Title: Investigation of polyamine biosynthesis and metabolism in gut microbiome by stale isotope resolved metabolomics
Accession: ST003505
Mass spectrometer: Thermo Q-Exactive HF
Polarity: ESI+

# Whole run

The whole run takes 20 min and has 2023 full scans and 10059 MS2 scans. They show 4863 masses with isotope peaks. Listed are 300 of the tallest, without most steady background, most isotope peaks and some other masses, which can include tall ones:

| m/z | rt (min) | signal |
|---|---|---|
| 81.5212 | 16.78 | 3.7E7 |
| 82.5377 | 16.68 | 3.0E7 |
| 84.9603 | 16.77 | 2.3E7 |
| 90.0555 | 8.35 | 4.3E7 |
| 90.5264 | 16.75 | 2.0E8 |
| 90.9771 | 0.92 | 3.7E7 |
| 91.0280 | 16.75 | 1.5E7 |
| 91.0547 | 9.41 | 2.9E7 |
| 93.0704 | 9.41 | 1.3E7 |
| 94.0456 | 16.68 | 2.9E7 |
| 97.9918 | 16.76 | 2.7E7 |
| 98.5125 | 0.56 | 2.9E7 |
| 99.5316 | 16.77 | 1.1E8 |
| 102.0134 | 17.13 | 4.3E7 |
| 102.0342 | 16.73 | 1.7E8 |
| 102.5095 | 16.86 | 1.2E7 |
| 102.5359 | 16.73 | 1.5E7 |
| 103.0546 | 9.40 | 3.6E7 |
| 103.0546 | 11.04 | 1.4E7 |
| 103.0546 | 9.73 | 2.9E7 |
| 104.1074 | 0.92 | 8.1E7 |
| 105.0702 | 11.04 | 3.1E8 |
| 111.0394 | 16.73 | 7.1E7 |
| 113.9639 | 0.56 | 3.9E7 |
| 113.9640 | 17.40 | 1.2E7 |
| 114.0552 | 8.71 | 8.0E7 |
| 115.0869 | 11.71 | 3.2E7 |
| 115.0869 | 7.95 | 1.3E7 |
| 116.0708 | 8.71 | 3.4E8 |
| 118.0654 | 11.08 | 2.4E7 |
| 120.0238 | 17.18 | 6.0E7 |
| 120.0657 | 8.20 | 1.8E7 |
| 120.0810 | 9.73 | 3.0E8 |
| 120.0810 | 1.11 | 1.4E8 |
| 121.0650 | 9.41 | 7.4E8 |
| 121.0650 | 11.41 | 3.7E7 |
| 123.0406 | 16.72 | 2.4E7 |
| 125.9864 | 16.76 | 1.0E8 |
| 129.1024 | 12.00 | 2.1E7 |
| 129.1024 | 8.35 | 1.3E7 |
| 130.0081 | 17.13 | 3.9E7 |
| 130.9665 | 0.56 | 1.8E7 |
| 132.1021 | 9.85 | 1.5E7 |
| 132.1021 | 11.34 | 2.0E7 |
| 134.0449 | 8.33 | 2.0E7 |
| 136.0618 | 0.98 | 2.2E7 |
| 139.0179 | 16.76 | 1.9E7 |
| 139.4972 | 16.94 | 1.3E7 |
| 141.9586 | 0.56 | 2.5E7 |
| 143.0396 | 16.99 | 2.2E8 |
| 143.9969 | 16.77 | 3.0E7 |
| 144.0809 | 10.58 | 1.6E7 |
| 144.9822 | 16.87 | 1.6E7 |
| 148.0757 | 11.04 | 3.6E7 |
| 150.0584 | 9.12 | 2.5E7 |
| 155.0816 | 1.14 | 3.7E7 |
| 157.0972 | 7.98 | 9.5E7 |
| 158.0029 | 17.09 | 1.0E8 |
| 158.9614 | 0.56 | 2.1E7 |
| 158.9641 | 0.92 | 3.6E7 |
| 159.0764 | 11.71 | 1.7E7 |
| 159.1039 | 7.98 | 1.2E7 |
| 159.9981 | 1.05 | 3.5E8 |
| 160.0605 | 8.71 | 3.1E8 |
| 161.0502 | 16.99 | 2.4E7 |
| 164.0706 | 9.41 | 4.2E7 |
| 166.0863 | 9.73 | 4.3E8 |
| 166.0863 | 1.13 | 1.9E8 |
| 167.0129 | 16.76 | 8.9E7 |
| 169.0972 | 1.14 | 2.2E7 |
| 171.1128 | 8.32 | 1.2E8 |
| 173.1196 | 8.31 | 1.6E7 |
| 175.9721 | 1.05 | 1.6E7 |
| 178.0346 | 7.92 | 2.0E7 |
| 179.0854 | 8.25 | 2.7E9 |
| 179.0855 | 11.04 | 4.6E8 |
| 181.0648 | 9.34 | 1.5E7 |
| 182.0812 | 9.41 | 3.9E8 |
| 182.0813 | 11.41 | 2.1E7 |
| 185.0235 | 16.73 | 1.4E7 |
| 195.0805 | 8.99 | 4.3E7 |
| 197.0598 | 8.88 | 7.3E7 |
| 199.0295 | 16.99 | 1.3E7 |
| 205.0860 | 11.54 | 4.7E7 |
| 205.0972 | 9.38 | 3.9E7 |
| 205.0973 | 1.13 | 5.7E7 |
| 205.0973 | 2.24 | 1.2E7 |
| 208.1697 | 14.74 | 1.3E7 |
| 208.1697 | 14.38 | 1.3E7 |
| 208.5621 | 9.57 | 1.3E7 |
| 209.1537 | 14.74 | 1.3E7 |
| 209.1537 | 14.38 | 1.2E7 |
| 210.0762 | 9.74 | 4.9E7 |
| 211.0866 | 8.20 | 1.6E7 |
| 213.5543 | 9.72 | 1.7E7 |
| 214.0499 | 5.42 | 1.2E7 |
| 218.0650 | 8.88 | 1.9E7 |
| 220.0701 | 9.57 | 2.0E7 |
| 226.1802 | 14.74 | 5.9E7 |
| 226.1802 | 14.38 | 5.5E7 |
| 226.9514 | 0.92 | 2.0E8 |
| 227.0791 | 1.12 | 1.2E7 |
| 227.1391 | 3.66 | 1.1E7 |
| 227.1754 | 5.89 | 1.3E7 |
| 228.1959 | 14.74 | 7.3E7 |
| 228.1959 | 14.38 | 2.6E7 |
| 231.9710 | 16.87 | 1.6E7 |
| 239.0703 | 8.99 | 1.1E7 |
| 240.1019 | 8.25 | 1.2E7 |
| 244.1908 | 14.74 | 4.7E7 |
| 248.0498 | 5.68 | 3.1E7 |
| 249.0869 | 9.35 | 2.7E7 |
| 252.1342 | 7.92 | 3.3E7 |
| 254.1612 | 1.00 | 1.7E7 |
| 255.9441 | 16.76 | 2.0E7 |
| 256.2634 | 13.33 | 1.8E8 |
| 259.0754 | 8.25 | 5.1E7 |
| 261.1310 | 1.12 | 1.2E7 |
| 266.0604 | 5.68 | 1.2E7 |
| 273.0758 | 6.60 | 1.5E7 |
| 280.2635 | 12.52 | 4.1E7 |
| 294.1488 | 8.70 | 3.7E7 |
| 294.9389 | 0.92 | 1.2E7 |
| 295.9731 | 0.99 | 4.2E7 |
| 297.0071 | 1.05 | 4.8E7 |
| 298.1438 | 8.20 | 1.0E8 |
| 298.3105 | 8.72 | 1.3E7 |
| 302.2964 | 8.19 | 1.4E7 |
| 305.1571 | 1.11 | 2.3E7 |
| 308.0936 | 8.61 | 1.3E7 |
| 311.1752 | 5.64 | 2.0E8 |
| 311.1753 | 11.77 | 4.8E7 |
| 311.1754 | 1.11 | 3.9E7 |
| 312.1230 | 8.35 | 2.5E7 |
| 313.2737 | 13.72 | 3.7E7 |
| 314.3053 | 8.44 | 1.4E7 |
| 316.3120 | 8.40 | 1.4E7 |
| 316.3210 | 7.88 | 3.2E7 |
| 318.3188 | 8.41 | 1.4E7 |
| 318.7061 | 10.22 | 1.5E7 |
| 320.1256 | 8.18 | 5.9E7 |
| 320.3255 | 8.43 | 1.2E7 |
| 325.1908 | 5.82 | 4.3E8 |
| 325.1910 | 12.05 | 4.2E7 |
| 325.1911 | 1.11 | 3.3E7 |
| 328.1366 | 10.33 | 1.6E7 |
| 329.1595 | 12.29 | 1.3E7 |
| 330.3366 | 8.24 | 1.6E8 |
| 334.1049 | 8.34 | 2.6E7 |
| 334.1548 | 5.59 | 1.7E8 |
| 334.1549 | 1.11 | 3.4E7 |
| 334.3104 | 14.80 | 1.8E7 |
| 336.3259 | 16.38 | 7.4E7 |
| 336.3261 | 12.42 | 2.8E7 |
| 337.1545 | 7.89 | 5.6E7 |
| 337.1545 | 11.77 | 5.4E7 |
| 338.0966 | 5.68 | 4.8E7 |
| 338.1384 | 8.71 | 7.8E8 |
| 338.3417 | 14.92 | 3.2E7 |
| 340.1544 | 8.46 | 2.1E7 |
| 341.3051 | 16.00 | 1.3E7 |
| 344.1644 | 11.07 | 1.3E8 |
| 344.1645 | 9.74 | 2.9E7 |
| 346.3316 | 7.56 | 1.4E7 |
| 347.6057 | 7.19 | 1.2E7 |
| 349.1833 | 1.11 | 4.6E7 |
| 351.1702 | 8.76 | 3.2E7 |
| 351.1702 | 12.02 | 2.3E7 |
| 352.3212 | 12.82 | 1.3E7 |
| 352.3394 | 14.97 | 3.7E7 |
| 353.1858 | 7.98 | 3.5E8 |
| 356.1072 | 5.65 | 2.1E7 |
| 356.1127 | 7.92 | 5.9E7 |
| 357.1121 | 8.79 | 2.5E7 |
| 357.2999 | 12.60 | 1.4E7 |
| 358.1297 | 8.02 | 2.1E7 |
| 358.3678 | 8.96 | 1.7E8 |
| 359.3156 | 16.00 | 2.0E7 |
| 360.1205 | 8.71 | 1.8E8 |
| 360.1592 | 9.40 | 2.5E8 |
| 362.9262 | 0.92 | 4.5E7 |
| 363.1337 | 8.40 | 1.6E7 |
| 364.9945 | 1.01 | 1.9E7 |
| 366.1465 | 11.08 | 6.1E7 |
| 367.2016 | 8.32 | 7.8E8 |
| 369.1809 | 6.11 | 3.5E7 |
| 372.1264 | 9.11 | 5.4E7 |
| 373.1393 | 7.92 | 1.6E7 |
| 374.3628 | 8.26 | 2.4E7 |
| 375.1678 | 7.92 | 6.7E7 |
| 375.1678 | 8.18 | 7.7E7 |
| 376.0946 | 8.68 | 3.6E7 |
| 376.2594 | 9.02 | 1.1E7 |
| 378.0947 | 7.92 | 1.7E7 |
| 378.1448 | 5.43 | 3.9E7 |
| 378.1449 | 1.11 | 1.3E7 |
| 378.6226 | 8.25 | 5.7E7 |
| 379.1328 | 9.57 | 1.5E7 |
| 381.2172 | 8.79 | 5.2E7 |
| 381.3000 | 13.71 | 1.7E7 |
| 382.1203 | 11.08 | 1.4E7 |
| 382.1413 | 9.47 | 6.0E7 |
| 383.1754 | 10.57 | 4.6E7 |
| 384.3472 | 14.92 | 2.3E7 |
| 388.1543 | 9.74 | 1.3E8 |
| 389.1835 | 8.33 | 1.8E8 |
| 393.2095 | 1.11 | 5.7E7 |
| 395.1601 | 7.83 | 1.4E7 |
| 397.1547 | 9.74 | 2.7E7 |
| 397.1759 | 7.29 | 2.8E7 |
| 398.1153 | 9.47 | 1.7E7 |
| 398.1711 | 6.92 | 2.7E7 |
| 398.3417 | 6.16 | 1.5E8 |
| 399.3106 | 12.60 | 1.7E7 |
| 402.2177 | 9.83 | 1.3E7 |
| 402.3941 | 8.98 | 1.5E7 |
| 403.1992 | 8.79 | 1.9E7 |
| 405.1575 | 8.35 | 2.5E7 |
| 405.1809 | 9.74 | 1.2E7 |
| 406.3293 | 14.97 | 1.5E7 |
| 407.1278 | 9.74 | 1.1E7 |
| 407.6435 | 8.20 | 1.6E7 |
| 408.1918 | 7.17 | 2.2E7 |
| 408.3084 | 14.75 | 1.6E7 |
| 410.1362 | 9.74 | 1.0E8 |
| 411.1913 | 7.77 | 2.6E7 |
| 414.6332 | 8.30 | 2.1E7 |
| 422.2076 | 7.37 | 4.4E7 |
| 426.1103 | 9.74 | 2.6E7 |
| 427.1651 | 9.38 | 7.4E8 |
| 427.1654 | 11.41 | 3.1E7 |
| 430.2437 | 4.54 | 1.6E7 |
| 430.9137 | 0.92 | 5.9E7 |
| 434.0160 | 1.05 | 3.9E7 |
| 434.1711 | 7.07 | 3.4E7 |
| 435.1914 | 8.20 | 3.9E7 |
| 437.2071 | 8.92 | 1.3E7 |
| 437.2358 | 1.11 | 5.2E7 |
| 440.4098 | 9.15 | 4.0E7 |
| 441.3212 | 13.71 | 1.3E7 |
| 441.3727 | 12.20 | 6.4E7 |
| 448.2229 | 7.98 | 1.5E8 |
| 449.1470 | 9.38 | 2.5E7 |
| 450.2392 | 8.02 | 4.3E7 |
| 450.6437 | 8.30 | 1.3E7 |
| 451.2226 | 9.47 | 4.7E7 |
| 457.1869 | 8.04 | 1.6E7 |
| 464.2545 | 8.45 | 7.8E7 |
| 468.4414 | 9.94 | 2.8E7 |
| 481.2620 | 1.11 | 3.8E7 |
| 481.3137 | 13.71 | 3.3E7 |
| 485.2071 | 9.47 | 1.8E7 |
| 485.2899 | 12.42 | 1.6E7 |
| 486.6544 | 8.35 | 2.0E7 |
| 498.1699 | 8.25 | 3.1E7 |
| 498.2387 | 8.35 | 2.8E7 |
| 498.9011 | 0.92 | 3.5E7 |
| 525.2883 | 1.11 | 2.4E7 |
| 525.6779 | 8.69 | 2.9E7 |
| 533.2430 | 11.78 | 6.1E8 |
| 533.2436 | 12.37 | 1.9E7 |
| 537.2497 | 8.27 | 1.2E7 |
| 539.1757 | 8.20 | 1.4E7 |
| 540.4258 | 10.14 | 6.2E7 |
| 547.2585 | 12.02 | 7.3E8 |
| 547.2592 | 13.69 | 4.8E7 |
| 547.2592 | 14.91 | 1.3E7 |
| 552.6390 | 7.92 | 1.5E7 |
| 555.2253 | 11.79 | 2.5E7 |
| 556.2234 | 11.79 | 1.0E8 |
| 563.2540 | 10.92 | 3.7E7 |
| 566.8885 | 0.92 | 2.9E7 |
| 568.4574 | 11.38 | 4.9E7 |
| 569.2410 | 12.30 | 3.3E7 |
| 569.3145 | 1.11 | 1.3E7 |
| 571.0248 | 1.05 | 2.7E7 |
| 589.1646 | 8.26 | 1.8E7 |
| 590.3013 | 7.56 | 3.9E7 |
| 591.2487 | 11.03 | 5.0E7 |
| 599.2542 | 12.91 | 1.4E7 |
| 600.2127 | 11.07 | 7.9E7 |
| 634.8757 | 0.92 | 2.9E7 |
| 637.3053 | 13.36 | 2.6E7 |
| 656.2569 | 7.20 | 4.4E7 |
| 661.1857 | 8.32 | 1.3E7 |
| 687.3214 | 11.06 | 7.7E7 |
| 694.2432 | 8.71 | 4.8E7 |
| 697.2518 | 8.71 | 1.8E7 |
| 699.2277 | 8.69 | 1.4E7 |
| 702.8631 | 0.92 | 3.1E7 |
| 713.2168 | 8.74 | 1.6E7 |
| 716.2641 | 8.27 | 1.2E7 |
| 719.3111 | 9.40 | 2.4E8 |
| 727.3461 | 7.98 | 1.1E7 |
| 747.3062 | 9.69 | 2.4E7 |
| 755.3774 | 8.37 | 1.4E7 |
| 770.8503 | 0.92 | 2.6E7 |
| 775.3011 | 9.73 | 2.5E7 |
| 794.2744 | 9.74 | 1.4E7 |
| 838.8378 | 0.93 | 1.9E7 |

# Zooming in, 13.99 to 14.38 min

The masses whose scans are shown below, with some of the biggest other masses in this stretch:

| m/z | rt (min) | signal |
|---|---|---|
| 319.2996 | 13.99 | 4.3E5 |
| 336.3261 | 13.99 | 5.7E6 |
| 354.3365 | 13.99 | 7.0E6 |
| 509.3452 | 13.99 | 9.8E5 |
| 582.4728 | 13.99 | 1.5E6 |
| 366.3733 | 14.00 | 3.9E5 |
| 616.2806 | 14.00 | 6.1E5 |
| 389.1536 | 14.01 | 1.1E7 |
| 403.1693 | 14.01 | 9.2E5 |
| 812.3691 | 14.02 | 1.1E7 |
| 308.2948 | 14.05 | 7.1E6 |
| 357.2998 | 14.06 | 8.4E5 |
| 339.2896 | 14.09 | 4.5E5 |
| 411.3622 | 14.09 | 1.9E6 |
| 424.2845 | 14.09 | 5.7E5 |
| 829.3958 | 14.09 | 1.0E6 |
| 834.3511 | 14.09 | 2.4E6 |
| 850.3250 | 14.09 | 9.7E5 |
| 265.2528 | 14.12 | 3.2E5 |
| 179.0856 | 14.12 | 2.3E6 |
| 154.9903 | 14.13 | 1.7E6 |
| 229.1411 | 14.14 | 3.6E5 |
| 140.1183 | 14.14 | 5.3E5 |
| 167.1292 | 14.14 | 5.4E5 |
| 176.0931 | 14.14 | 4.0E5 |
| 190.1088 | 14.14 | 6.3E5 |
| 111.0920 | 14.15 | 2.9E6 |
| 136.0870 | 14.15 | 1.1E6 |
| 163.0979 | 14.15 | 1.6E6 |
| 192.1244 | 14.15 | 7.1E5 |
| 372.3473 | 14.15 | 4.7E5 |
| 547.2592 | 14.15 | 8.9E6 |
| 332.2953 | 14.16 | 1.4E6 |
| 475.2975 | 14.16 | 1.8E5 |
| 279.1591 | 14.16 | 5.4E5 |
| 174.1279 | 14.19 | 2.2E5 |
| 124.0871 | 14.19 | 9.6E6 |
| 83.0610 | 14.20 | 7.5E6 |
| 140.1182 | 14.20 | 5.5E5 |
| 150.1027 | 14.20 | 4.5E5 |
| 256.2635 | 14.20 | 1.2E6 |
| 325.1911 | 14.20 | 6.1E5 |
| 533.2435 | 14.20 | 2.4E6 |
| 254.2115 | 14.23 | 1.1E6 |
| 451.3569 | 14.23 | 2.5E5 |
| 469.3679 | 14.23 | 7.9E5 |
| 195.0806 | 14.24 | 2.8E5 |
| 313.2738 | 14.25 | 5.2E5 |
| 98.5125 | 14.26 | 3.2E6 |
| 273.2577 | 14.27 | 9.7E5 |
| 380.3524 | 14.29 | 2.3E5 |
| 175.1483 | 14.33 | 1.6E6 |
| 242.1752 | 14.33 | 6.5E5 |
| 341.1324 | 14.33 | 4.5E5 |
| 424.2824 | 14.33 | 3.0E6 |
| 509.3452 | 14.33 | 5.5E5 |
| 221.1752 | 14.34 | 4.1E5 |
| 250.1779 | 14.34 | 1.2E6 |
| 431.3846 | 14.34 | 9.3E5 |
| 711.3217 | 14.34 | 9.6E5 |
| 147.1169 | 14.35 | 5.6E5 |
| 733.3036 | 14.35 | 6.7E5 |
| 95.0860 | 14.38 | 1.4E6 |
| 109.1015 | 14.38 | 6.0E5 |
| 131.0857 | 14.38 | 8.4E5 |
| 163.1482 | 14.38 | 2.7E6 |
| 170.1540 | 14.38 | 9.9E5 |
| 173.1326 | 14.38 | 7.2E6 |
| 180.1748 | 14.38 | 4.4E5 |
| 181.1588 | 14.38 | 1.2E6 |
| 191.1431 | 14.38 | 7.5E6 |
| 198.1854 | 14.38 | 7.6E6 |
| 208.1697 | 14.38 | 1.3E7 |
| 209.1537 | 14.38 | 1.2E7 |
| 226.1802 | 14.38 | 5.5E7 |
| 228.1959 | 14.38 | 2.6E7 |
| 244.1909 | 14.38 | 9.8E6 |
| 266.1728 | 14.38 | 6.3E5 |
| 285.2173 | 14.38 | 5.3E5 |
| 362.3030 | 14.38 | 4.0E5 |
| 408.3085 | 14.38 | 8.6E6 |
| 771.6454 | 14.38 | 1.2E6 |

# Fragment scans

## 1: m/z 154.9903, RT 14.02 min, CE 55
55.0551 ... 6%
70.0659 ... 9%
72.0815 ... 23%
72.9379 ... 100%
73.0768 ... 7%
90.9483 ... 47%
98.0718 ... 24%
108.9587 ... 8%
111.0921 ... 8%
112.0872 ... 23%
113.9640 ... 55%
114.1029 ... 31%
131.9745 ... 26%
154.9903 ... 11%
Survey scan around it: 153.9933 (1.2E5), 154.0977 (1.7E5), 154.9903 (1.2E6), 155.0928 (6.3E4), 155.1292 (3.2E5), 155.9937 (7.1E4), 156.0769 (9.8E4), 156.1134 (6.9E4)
No confident match or formula.

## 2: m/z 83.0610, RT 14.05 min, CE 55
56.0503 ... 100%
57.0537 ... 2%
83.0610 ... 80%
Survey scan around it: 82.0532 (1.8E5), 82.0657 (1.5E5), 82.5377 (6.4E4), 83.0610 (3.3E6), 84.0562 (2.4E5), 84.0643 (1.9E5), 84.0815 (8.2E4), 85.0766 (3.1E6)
C4H7N2+; most likely C4H6N2 as [M+H]+. No structure assigned.
Structure candidates for C4H6N2 [M+H]+, most likely first:
- Fomepizole, Cc1cn[nH]c1, p=0.29
- 4-methylimidazole, Cc1cnc[nH]1, p=0.08
- 1-Methylimidazole, Cn1ccnc1, p=0.08
- 2-Methylimidazole, Cc1ncc[nH]1, p=0.04
- other, p=0.51
Peak formulas, by exact mass:
- 56.0503 C3H6N+
- 83.0610 C4H7N2+ (precursor)

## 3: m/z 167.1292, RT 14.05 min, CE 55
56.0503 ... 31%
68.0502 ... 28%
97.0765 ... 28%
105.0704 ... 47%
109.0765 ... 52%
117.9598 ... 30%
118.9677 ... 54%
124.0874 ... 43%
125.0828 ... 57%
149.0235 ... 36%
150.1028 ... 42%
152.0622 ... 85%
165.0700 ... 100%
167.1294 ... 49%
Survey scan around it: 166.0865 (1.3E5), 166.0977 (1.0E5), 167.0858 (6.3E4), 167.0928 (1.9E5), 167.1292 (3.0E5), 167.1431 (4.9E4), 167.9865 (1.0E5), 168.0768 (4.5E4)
Ion formula probably C8H15N4+. A better scan would help confirm this. The spectrum may be mixed.
Peak formulas, by exact mass:
- 56.0503 C3H6N+
- 68.0502 C4H6N+
- 97.0765 C5H9N2+
- 109.0765 C6H9N2+
- 124.0874 C6H10N3+
- 125.0828 C5H9N4+
- 150.1028 C8H12N3+
- 167.1294 C8H15N4+ (precursor)

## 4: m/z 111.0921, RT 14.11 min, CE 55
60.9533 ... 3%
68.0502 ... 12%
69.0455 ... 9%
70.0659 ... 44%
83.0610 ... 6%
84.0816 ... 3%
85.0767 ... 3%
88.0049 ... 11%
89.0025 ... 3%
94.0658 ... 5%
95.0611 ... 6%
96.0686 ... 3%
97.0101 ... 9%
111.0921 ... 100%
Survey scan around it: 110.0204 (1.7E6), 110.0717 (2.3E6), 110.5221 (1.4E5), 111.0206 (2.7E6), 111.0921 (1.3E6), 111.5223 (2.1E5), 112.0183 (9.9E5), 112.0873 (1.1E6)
The ion is C6H11N2+.
Peak formulas, by exact mass:
- 68.0502 C4H6N+
- 69.0455 C3H5N2+
- 70.0659 C4H8N+
- 83.0610 C4H7N2+
- 84.0816 C5H10N+
- 85.0767 C4H9N2+
- 94.0658 C6H8N+
- 95.0611 C5H7N2+
- 111.0921 C6H11N2+ (precursor)

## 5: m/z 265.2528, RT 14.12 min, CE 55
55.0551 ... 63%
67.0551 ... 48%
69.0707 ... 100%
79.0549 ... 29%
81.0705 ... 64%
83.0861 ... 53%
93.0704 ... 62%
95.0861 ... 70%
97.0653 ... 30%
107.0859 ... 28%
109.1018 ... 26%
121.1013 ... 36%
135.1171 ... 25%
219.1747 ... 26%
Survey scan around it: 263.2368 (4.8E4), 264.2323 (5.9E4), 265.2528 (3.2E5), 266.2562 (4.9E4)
C18H33O+; most likely C18H34O2 as [M+H-H2O]+. No structure assigned. Likely class: Fatty Acyls.
Peak formulas, by exact mass:
- 55.0551 C4H7+
- 67.0551 C5H7+
- 69.0707 C5H9+
- 79.0549 C6H7+
- 81.0705 C6H9+
- 83.0861 C6H11+
- 93.0704 C7H9+
- 95.0861 C7H11+
- 97.0653 C6H9O+
- 107.0859 C8H11+
- 109.1018 C8H13+
- 121.1013 C9H13+
- 135.1171 C10H15+

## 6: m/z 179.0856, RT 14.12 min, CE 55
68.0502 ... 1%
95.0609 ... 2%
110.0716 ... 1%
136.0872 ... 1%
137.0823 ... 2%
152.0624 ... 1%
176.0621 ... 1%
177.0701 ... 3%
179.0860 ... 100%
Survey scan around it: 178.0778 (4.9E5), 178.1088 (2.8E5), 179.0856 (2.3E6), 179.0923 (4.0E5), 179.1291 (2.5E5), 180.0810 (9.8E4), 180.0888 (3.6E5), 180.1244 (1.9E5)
The ion is C14H11+. May be an in-source fragment.

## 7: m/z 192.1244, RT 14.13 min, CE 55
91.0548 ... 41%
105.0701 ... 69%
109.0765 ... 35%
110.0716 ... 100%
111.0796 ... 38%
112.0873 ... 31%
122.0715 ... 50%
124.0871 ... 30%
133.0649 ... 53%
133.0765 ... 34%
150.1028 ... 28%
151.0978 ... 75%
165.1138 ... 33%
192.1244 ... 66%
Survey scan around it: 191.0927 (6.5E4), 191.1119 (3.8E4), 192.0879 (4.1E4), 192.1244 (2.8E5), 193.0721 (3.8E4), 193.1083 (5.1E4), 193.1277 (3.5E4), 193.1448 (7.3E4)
The ion is C9H14N5+.
Peak formulas, by exact mass:
- 109.0765 C6H9N2+
- 110.0716 C5H8N3+
- 112.0873 C5H10N3+
- 122.0715 C6H8N3+
- 124.0871 C6H10N3+
- 133.0649 C7H7N3+•
- 133.0765 C8H9N2+
- 150.1028 C8H12N3+
- 151.0978 C7H11N4+
- 165.1138 C8H13N4+
- 192.1244 C9H14N5+ (precursor)

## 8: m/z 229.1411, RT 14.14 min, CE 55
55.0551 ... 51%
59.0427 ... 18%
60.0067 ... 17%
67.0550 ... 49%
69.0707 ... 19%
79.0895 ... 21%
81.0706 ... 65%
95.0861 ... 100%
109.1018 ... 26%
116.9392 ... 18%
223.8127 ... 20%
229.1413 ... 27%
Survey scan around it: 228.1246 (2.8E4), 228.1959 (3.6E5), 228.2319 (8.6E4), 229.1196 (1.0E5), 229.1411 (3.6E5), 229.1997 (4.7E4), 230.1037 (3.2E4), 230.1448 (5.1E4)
Ion formula probably C10H22NaO4+.
Peak formulas, by exact mass:
- 55.0551 C4H7+
- 67.0550 C5H7+
- 69.0707 C5H9+
- 81.0706 C6H9+
- 95.0861 C7H11+
- 109.1018 C8H13+
- 229.1413 C10H22NaO4+ (precursor)

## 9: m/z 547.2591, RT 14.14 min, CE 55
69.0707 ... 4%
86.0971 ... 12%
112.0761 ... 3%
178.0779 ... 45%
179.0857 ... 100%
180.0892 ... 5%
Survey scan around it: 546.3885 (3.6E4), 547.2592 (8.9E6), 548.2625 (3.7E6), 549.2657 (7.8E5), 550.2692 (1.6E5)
Ion formula probably C35H35N2O4+.
Peak formulas, by exact mass:
- 69.0707 C5H9+
- 86.0971 C5H12N+
- 178.0779 C14H10+•
- 179.0857 C14H11+

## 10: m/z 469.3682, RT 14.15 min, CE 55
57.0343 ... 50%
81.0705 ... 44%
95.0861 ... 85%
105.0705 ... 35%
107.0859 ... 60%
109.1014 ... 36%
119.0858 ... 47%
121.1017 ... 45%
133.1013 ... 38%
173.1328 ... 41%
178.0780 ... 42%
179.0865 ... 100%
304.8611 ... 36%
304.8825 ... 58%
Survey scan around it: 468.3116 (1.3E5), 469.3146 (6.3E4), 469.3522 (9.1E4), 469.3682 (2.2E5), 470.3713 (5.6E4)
C31H49O3+; most likely C31H48O3 as [M+H]+. No structure assigned. Likely class: Prenol lipids. A better scan would help confirm this.
Peak formulas, by exact mass:
- 57.0343 C3H5O+
- 81.0705 C6H9+
- 95.0861 C7H11+
- 105.0705 C8H9+
- 107.0859 C8H11+
- 109.1014 C8H13+
- 119.0858 C9H11+
- 121.1017 C9H13+
- 133.1013 C10H13+
- 173.1328 C13H17+
- 178.0780 C14H10+•
- 179.0865 C14H11+

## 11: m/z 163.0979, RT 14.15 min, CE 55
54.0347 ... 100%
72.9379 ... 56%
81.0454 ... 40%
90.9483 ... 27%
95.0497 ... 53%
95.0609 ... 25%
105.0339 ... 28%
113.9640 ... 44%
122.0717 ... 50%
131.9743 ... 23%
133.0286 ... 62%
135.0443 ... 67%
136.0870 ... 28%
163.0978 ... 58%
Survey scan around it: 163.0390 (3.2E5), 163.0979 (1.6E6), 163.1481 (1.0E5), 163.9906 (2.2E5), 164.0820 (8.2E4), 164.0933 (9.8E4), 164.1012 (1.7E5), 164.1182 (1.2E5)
The ion is C8H11N4+.

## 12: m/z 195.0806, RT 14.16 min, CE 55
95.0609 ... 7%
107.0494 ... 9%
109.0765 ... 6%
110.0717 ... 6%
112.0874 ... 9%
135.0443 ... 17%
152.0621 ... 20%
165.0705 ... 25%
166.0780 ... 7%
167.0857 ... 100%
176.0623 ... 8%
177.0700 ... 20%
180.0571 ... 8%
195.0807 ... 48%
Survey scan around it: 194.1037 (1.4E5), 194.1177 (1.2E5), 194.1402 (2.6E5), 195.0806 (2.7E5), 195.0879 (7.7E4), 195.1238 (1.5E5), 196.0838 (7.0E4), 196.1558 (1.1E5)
The ion is C14H11O+.
Peak formulas, by exact mass:
- 107.0494 C7H7O+
- 152.0621 C12H8+•
- 165.0705 C13H9+
- 167.0857 C13H11+
- 177.0700 C14H9+
- 195.0807 C14H11O+ (precursor)

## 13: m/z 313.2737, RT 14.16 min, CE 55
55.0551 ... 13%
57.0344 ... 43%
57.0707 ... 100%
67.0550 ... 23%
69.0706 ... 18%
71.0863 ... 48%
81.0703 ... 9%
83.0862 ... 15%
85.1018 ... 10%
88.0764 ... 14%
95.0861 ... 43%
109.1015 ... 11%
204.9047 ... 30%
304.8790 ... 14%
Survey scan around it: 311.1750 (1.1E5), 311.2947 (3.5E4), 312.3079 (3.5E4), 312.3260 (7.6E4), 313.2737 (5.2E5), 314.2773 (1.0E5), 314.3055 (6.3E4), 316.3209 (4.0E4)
Tentatively the lipid MG 16:0 (C19H38O4, [M+H-H2O]+).
Peak formulas, by exact mass:
- 55.0551 C4H7+
- 57.0344 C3H5O+
- 57.0707 C4H9+
- 67.0550 C5H7+
- 69.0706 C5H9+
- 71.0863 C5H11+
- 81.0703 C6H9+
- 83.0862 C6H11+
- 85.1018 C6H13+
- 95.0861 C7H11+
- 109.1015 C8H13+

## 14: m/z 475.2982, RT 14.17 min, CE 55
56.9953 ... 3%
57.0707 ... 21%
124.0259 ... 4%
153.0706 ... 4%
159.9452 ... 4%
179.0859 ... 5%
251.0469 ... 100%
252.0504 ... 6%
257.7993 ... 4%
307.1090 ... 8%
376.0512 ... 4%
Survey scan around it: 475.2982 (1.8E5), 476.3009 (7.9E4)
C28H44O4P+; most likely C28H43O4P as [M+H]+. No structure assigned. Likely class: Organic phosphoric acids and derivatives.
Structure candidates for C28H43O4P [M+H]+, most likely first:
- bis(2,4-ditert-butylphenyl) hydrogen phosphate, CC(C)(C)c1ccc(OP(=O)(O)Oc2ccc(C(C)(C)C)cc2C(C)(C)C)c(C(C)(C)C)c1, p=0.40
- CC(C)(C)CC(C)(C)c1ccc(OP(=O)(O)Oc2ccc(C(C)(C)CC(C)(C)C)cc2)cc1, p=0.12
- bis(2,6-ditert-butylphenyl) hydrogen phosphate, CC(C)(C)c1cccc(C(C)(C)C)c1OP(=O)(O)Oc1c(C(C)(C)C)cccc1C(C)(C)C, p=0.06
- bis(4-tert-butylphenyl) 2-ethylhexyl phosphate, CCCCC(CC)COP(=O)(Oc1ccc(C(C)(C)C)cc1)Oc1ccc(C(C)(C)C)cc1, p=0.04
- bis(3,5-ditert-butylphenyl) hydrogen phosphate, CC(C)(C)c1cc(OP(=O)(O)Oc2cc(C(C)(C)C)cc(C(C)(C)C)c2)cc(C(C)(C)C)c1, p=0.03
- other, p=0.35
Peak formulas, by exact mass:
- 57.0707 C4H9+
- 179.0859 C14H11+
- 251.0469 C12H12O4P+

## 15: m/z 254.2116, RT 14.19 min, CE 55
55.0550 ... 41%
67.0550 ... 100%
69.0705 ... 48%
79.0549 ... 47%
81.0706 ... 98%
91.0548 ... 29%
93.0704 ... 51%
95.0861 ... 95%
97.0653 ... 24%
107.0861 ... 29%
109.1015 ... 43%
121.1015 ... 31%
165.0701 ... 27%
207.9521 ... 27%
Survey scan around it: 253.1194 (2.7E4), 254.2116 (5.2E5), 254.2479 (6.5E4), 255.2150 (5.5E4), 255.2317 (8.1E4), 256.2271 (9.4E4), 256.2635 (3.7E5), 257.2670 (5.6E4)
The ion is C15H28NO2+.
Peak formulas, by exact mass:
- 55.0550 C4H7+
- 67.0550 C5H7+
- 69.0705 C5H9+
- 79.0549 C6H7+
- 81.0706 C6H9+
- 91.0548 C7H7+
- 93.0704 C7H9+
- 95.0861 C7H11+
- 97.0653 C6H9O+
- 107.0861 C8H11+
- 109.1015 C8H13+
- 121.1015 C9H13+

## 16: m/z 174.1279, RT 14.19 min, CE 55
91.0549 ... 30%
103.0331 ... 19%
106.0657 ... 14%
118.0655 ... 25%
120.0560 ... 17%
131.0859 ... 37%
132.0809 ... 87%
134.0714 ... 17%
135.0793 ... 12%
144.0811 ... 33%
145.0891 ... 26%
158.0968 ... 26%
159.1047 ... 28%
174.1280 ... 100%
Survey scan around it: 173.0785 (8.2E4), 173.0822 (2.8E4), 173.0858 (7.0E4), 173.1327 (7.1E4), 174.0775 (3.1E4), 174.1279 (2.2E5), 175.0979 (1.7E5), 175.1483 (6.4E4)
Tentatively 2,2,4-Trimethyl-1,2-dihydroquinoline, CC1=CC(C)(C)Nc2ccccc21 (C12H15N, [M+H]+).
Structure candidates for C12H15N [M+H]+, most likely first:
- 2,2,4-Trimethyl-1,2-dihydroquinoline, CC1=CC(C)(C)Nc2ccccc21, p=0.58
- other, p=0.42
Peak formulas, by exact mass:
- 91.0549 C7H7+
- 106.0657 C7H8N+
- 118.0655 C8H8N+
- 131.0859 C10H11+
- 132.0809 C9H10N+
- 144.0811 C10H10N+
- 145.0891 C10H11N+•
- 158.0968 C11H12N+
- 159.1047 C11H13N+•
- 174.1280 C12H16N+ (precursor)

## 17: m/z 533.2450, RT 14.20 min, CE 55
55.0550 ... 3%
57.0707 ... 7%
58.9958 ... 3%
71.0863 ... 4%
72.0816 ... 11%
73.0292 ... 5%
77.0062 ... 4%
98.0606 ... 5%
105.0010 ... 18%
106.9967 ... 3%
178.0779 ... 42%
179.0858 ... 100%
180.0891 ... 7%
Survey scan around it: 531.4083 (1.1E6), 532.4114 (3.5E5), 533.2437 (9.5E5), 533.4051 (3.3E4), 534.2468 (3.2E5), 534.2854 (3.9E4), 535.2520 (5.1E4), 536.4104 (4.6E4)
The ion is C34H33N2O4+.
Peak formulas, by exact mass:
- 57.0707 C4H9+
- 72.0816 C4H10N+
- 73.0292 C3H5O2+
- 98.0606 C5H8NO+
- 178.0779 C14H10+•
- 179.0858 C14H11+

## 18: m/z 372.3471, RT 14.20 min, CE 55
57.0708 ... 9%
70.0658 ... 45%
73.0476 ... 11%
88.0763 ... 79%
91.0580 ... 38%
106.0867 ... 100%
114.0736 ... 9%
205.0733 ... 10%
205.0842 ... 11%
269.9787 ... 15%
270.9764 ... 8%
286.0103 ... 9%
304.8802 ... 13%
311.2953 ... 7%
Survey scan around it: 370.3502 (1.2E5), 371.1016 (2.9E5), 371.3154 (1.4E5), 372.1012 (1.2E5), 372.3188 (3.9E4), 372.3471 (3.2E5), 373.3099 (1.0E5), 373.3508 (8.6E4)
C22H46NO3+; most likely C22H45NO3 as [M+H]+. No structure assigned. Likely class: Fatty Acyls.
Structure candidates for C22H45NO3 [M+H]+, most likely first:
- N,N-bis(2-hydroxyethyl)octadecanamide, CCCCCCCCCCCCCCCCCC(=O)N(CCO)CCO, p=0.49
- other, p=0.51
Peak formulas, by exact mass:
- 57.0708 C4H9+
- 70.0658 C4H8N+
- 88.0763 C4H10NO+
- 106.0867 C4H12NO2+
- 311.2953 C20H39O2+

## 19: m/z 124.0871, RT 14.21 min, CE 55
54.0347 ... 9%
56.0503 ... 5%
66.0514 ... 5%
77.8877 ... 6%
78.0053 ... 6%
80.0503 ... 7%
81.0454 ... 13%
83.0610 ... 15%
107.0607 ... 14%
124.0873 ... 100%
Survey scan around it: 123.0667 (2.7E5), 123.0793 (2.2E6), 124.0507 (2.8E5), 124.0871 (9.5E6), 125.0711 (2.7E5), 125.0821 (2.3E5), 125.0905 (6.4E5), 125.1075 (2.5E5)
The ion is C6H10N3+.
Peak formulas, by exact mass:
- 54.0347 C3H4N+
- 56.0503 C3H6N+
- 80.0503 C5H6N+
- 81.0454 C4H5N2+
- 83.0610 C4H7N2+
- 107.0607 C6H7N2+
- 124.0873 C6H10N3+ (precursor)

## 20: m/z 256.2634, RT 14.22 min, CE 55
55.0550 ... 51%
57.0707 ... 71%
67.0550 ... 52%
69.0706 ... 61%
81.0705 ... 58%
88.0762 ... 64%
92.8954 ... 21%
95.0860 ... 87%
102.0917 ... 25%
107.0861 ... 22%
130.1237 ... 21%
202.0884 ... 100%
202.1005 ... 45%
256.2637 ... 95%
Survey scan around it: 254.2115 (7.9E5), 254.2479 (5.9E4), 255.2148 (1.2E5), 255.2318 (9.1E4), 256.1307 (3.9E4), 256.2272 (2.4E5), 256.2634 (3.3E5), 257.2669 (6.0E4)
C16H34NO+; most likely C16H33NO as [M+H]+. No structure assigned.
Structure candidates for C16H33NO [M+H]+, most likely first:
- Palmitamide, CCCCCCCCCCCCCCCC(N)=O, p=0.28
- other, p=0.72
Peak formulas, by exact mass:
- 55.0550 C4H7+
- 57.0707 C4H9+
- 67.0550 C5H7+
- 69.0706 C5H9+
- 81.0705 C6H9+
- 88.0762 C4H10NO+
- 95.0860 C7H11+
- 102.0917 C5H12NO+
- 107.0861 C8H11+
- 130.1237 C7H16NO+
- 256.2637 C16H34NO+ (precursor)

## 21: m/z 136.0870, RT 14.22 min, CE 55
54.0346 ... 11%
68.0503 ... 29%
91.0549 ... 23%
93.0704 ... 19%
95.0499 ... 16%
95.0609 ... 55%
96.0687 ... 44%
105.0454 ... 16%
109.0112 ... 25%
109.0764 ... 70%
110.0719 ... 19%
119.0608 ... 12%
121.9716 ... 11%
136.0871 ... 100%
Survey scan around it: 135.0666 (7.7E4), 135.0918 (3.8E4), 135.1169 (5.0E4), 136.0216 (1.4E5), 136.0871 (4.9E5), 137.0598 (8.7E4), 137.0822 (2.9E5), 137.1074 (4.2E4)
The ion is C7H10N3+.
Peak formulas, by exact mass:
- 54.0346 C3H4N+
- 68.0503 C4H6N+
- 95.0609 C5H7N2+
- 105.0454 C6H5N2+
- 109.0764 C6H9N2+
- 110.0719 C5H8N3+
- 119.0608 C7H7N2+
- 136.0871 C7H10N3+ (precursor)

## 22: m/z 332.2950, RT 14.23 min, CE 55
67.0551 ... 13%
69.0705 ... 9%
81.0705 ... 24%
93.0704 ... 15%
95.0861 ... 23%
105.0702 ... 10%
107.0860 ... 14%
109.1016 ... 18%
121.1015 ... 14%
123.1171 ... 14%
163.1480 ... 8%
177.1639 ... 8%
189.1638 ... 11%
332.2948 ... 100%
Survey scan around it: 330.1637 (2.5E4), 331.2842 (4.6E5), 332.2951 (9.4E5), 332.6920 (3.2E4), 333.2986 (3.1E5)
The ion is C22H38NO+. Likely class: Prenol lipids.
Peak formulas, by exact mass:
- 67.0551 C5H7+
- 69.0705 C5H9+
- 81.0705 C6H9+
- 93.0704 C7H9+
- 95.0861 C7H11+
- 105.0702 C8H9+
- 107.0860 C8H11+
- 109.1016 C8H13+
- 121.1015 C9H13+
- 123.1171 C9H15+
- 163.1480 C12H19+
- 177.1639 C13H21+
- 189.1638 C14H21+
- 332.2948 C22H38NO+ (precursor)

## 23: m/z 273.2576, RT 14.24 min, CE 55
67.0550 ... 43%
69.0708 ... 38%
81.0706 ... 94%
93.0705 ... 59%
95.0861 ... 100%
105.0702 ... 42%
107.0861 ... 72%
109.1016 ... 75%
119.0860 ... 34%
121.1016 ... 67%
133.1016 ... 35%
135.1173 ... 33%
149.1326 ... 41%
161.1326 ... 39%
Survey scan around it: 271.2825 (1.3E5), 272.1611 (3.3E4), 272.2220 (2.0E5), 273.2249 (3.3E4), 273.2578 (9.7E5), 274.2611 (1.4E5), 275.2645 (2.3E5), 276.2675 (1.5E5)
The ion is C20H33+.
Peak formulas, by exact mass:
- 67.0550 C5H7+
- 69.0708 C5H9+
- 81.0706 C6H9+
- 93.0705 C7H9+
- 95.0861 C7H11+
- 105.0702 C8H9+
- 107.0861 C8H11+
- 109.1016 C8H13+
- 119.0860 C9H11+
- 121.1016 C9H13+
- 133.1016 C10H13+
- 135.1173 C10H15+
- 149.1326 C11H17+
- 161.1326 C12H17+

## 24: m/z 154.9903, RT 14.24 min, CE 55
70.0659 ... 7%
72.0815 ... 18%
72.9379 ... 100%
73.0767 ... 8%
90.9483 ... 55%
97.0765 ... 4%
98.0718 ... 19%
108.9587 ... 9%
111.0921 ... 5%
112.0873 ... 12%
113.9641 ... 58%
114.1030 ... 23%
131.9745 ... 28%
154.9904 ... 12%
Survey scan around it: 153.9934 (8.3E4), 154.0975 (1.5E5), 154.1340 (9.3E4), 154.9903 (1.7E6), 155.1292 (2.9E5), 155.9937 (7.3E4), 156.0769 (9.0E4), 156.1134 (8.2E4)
No annotation.

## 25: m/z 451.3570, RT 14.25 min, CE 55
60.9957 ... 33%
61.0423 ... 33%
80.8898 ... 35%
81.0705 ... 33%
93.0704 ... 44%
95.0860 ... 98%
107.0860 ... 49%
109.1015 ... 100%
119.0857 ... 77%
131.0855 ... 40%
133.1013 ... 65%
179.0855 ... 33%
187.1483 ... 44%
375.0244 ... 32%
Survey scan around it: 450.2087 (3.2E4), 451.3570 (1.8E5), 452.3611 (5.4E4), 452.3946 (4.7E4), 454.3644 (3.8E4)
Ion formula probably C31H47O2+.
Peak formulas, by exact mass:
- 81.0705 C6H9+
- 93.0704 C7H9+
- 95.0860 C7H11+
- 107.0860 C8H11+
- 109.1015 C8H13+
- 119.0857 C9H11+
- 131.0855 C10H11+
- 133.1013 C10H13+
- 179.0855 C14H11+
- 187.1483 C14H19+

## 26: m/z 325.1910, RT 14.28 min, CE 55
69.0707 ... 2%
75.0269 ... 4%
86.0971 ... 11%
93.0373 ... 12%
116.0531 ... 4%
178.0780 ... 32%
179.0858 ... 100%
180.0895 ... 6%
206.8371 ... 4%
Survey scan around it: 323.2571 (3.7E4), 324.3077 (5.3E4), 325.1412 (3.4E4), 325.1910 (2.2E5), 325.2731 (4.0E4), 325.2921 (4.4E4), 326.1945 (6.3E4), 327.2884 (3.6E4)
The ion is C20H25N2O2+. Likely class: Fluorenes.
Peak formulas, by exact mass:
- 86.0971 C5H12N+
- 178.0780 C14H10+•
- 179.0858 C14H11+

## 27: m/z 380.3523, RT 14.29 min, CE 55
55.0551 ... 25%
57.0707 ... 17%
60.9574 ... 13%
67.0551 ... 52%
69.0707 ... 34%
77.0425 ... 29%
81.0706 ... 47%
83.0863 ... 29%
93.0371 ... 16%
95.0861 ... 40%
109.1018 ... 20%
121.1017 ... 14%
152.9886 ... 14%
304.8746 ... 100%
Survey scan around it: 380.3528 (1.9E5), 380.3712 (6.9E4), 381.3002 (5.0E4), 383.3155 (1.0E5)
Ion formula probably C24H46NO2+. A better scan would help confirm this.
Peak formulas, by exact mass:
- 55.0551 C4H7+
- 57.0707 C4H9+
- 67.0551 C5H7+
- 69.0707 C5H9+
- 81.0706 C6H9+
- 83.0863 C6H11+
- 95.0861 C7H11+
- 109.1018 C8H13+
- 121.1017 C9H13+

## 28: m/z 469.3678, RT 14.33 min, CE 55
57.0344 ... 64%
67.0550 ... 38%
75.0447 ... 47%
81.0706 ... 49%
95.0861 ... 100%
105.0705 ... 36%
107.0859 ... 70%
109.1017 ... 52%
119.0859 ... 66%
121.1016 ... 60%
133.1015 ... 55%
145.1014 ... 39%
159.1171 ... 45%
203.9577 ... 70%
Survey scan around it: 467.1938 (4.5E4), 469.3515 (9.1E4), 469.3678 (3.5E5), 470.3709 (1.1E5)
C31H49O3+; most likely C31H48O3 as [M+H]+. No structure assigned. Likely class: Prenol lipids.
Peak formulas, by exact mass:
- 57.0344 C3H5O+
- 67.0550 C5H7+
- 75.0447 C3H7O2+
- 81.0706 C6H9+
- 95.0861 C7H11+
- 105.0705 C8H9+
- 107.0859 C8H11+
- 109.1017 C8H13+
- 119.0859 C9H11+
- 121.1016 C9H13+
- 133.1015 C10H13+
- 145.1014 C11H13+
- 159.1171 C12H15+

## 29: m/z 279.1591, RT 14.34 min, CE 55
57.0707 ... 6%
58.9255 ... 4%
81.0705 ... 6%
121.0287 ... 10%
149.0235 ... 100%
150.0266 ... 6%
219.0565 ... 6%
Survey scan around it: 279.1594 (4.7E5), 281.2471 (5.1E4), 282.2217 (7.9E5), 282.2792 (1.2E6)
C16H23O4+; most likely C16H22O4 as [M+H]+. No structure assigned. Likely class: Benzene and substituted derivatives.
Peak formulas, by exact mass:
- 57.0707 C4H9+
- 81.0705 C6H9+
- 121.0287 C7H5O2+
- 149.0235 C8H5O3+

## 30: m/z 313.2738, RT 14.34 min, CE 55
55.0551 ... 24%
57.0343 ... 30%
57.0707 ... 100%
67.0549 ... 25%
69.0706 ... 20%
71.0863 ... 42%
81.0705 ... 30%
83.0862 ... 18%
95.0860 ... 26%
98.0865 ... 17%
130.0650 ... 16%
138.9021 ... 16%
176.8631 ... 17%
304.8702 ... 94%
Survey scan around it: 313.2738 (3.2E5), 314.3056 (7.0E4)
The ion is C19H37O3+.
Peak formulas, by exact mass:
- 55.0551 C4H7+
- 57.0343 C3H5O+
- 57.0707 C4H9+
- 67.0549 C5H7+
- 69.0706 C5H9+
- 71.0863 C5H11+
- 81.0705 C6H9+
- 83.0862 C6H11+
- 95.0860 C7H11+

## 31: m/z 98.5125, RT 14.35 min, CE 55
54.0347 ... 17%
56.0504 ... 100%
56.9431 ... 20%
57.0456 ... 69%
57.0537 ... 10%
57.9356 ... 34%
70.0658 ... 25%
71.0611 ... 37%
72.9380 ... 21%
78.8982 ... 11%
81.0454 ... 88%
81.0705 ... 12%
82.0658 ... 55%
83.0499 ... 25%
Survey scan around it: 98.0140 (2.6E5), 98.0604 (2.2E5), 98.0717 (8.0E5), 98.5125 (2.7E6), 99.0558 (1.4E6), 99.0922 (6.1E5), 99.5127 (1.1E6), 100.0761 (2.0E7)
Unassigned. The spectrum may be mixed.

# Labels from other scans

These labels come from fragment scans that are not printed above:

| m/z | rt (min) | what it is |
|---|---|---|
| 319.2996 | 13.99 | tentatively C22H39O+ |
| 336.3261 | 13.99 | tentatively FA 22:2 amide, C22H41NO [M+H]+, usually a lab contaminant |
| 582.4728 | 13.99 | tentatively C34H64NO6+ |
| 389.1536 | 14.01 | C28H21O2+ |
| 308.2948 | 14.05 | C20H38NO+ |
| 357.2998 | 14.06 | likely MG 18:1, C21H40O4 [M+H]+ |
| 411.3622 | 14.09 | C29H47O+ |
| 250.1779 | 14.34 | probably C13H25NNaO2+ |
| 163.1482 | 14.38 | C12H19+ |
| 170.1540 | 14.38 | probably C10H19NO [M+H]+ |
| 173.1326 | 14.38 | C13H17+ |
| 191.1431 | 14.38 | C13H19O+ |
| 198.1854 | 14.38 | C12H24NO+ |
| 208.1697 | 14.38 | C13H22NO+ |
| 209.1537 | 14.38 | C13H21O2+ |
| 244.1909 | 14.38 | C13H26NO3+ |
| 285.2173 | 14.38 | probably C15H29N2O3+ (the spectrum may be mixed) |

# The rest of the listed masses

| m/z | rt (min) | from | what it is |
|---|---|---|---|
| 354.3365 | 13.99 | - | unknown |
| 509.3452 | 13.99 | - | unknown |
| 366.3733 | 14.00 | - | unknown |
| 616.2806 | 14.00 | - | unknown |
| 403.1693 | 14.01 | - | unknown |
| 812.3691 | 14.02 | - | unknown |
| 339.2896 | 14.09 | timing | probably [M+H-H2O]+ of the molecule that gives 357.2998 (likely MG 18:1) |
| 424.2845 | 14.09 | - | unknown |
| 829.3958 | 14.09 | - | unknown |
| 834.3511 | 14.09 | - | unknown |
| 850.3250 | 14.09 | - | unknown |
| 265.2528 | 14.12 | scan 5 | probably C18H34O2 [M+H-H2O]+ |
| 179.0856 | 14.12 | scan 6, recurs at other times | probably C14H11+ (perhaps background, or a peak's tail) |
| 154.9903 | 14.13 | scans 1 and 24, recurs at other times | unknown (perhaps background, or a peak's tail) |
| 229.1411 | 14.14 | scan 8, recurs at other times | tentatively C10H22NaO4+ (perhaps background, or a peak's tail) |
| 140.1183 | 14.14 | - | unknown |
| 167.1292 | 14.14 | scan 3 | tentatively C8H15N4+ (the spectrum may be mixed) |
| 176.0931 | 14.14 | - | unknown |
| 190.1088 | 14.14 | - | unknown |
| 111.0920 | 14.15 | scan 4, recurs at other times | C6H11N2+ (perhaps background, or a peak's tail) |
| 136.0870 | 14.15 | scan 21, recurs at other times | C7H10N3+ (perhaps background, or a peak's tail) |
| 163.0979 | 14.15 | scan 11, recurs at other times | probably C8H11N4+ (perhaps background, or a peak's tail) |
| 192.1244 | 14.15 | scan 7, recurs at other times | C9H14N5+ (perhaps background, or a peak's tail) |
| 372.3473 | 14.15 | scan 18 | probably C22H45NO3 [M+H]+ |
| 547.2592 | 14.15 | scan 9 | tentatively C35H35N2O4+ |
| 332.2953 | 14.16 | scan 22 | C22H38NO+ |
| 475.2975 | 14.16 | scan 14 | probably C28H43O4P [M+H]+ |
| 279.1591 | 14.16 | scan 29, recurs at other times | probably C16H22O4 [M+H]+ (perhaps background, or a peak's tail) |
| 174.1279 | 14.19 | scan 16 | tentatively 2,2,4-Trimethyl-1,2-dihydroquinoline, C12H15N [M+H]+, usually a lab contaminant |
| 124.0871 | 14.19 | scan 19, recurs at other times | C6H10N3+ (perhaps background, or a peak's tail) |
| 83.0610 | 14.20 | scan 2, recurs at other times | probably C4H6N2 [M+H]+ (perhaps background, or a peak's tail) |
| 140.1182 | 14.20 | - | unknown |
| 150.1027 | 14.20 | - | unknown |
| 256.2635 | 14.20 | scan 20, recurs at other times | probably C16H33NO [M+H]+ (perhaps background, or a peak's tail) |
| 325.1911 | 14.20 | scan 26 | C20H25N2O2+ |
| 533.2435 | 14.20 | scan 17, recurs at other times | C34H33N2O4+ (perhaps background, or a peak's tail) |
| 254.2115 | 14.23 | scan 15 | C15H28NO2+ |
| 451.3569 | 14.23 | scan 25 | tentatively C31H47O2+ |
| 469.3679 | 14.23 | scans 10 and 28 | probably C31H48O3 [M+H]+ |
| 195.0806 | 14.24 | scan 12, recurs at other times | C14H11O+ (perhaps background, or a peak's tail) |
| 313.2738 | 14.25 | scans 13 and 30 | tentatively MG 16:0, C19H38O4 [M+H-H2O]+ |
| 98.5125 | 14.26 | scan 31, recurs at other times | unknown (perhaps background, or a peak's tail) |
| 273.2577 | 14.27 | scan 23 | C20H33+ |
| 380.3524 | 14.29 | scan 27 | tentatively C24H46NO2+ |
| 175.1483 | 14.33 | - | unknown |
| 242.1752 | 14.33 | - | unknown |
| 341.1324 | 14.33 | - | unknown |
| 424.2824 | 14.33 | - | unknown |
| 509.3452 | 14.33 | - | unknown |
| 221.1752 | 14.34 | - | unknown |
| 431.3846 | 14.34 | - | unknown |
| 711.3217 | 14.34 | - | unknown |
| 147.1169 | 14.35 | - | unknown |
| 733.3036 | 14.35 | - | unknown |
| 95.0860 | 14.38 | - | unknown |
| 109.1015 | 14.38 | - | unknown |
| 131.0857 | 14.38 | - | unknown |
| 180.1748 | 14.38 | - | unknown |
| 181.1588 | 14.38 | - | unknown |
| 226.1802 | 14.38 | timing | probably [M+H-H2O]+ of the molecule that gives 244.1909 (C13H25NO3) |
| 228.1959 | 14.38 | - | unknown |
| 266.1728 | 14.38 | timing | probably [M+Na]+ of the molecule that gives 244.1909 (C13H25NO3) |
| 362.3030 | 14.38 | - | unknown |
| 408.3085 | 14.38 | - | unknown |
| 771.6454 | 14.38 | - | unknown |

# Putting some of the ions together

- At 14.06 min, 2 masses probably come from one molecule, likely MG 18:1 (C21H40O4): 357.2998 [M+H]+ and 339.2896 [M+H-H2O]+.
- At 14.38 min, 3 masses probably come from one molecule, C13H25NO3: 244.1909 [M+H]+, 266.1728 [M+Na]+ and 226.1802 [M+H-H2O]+.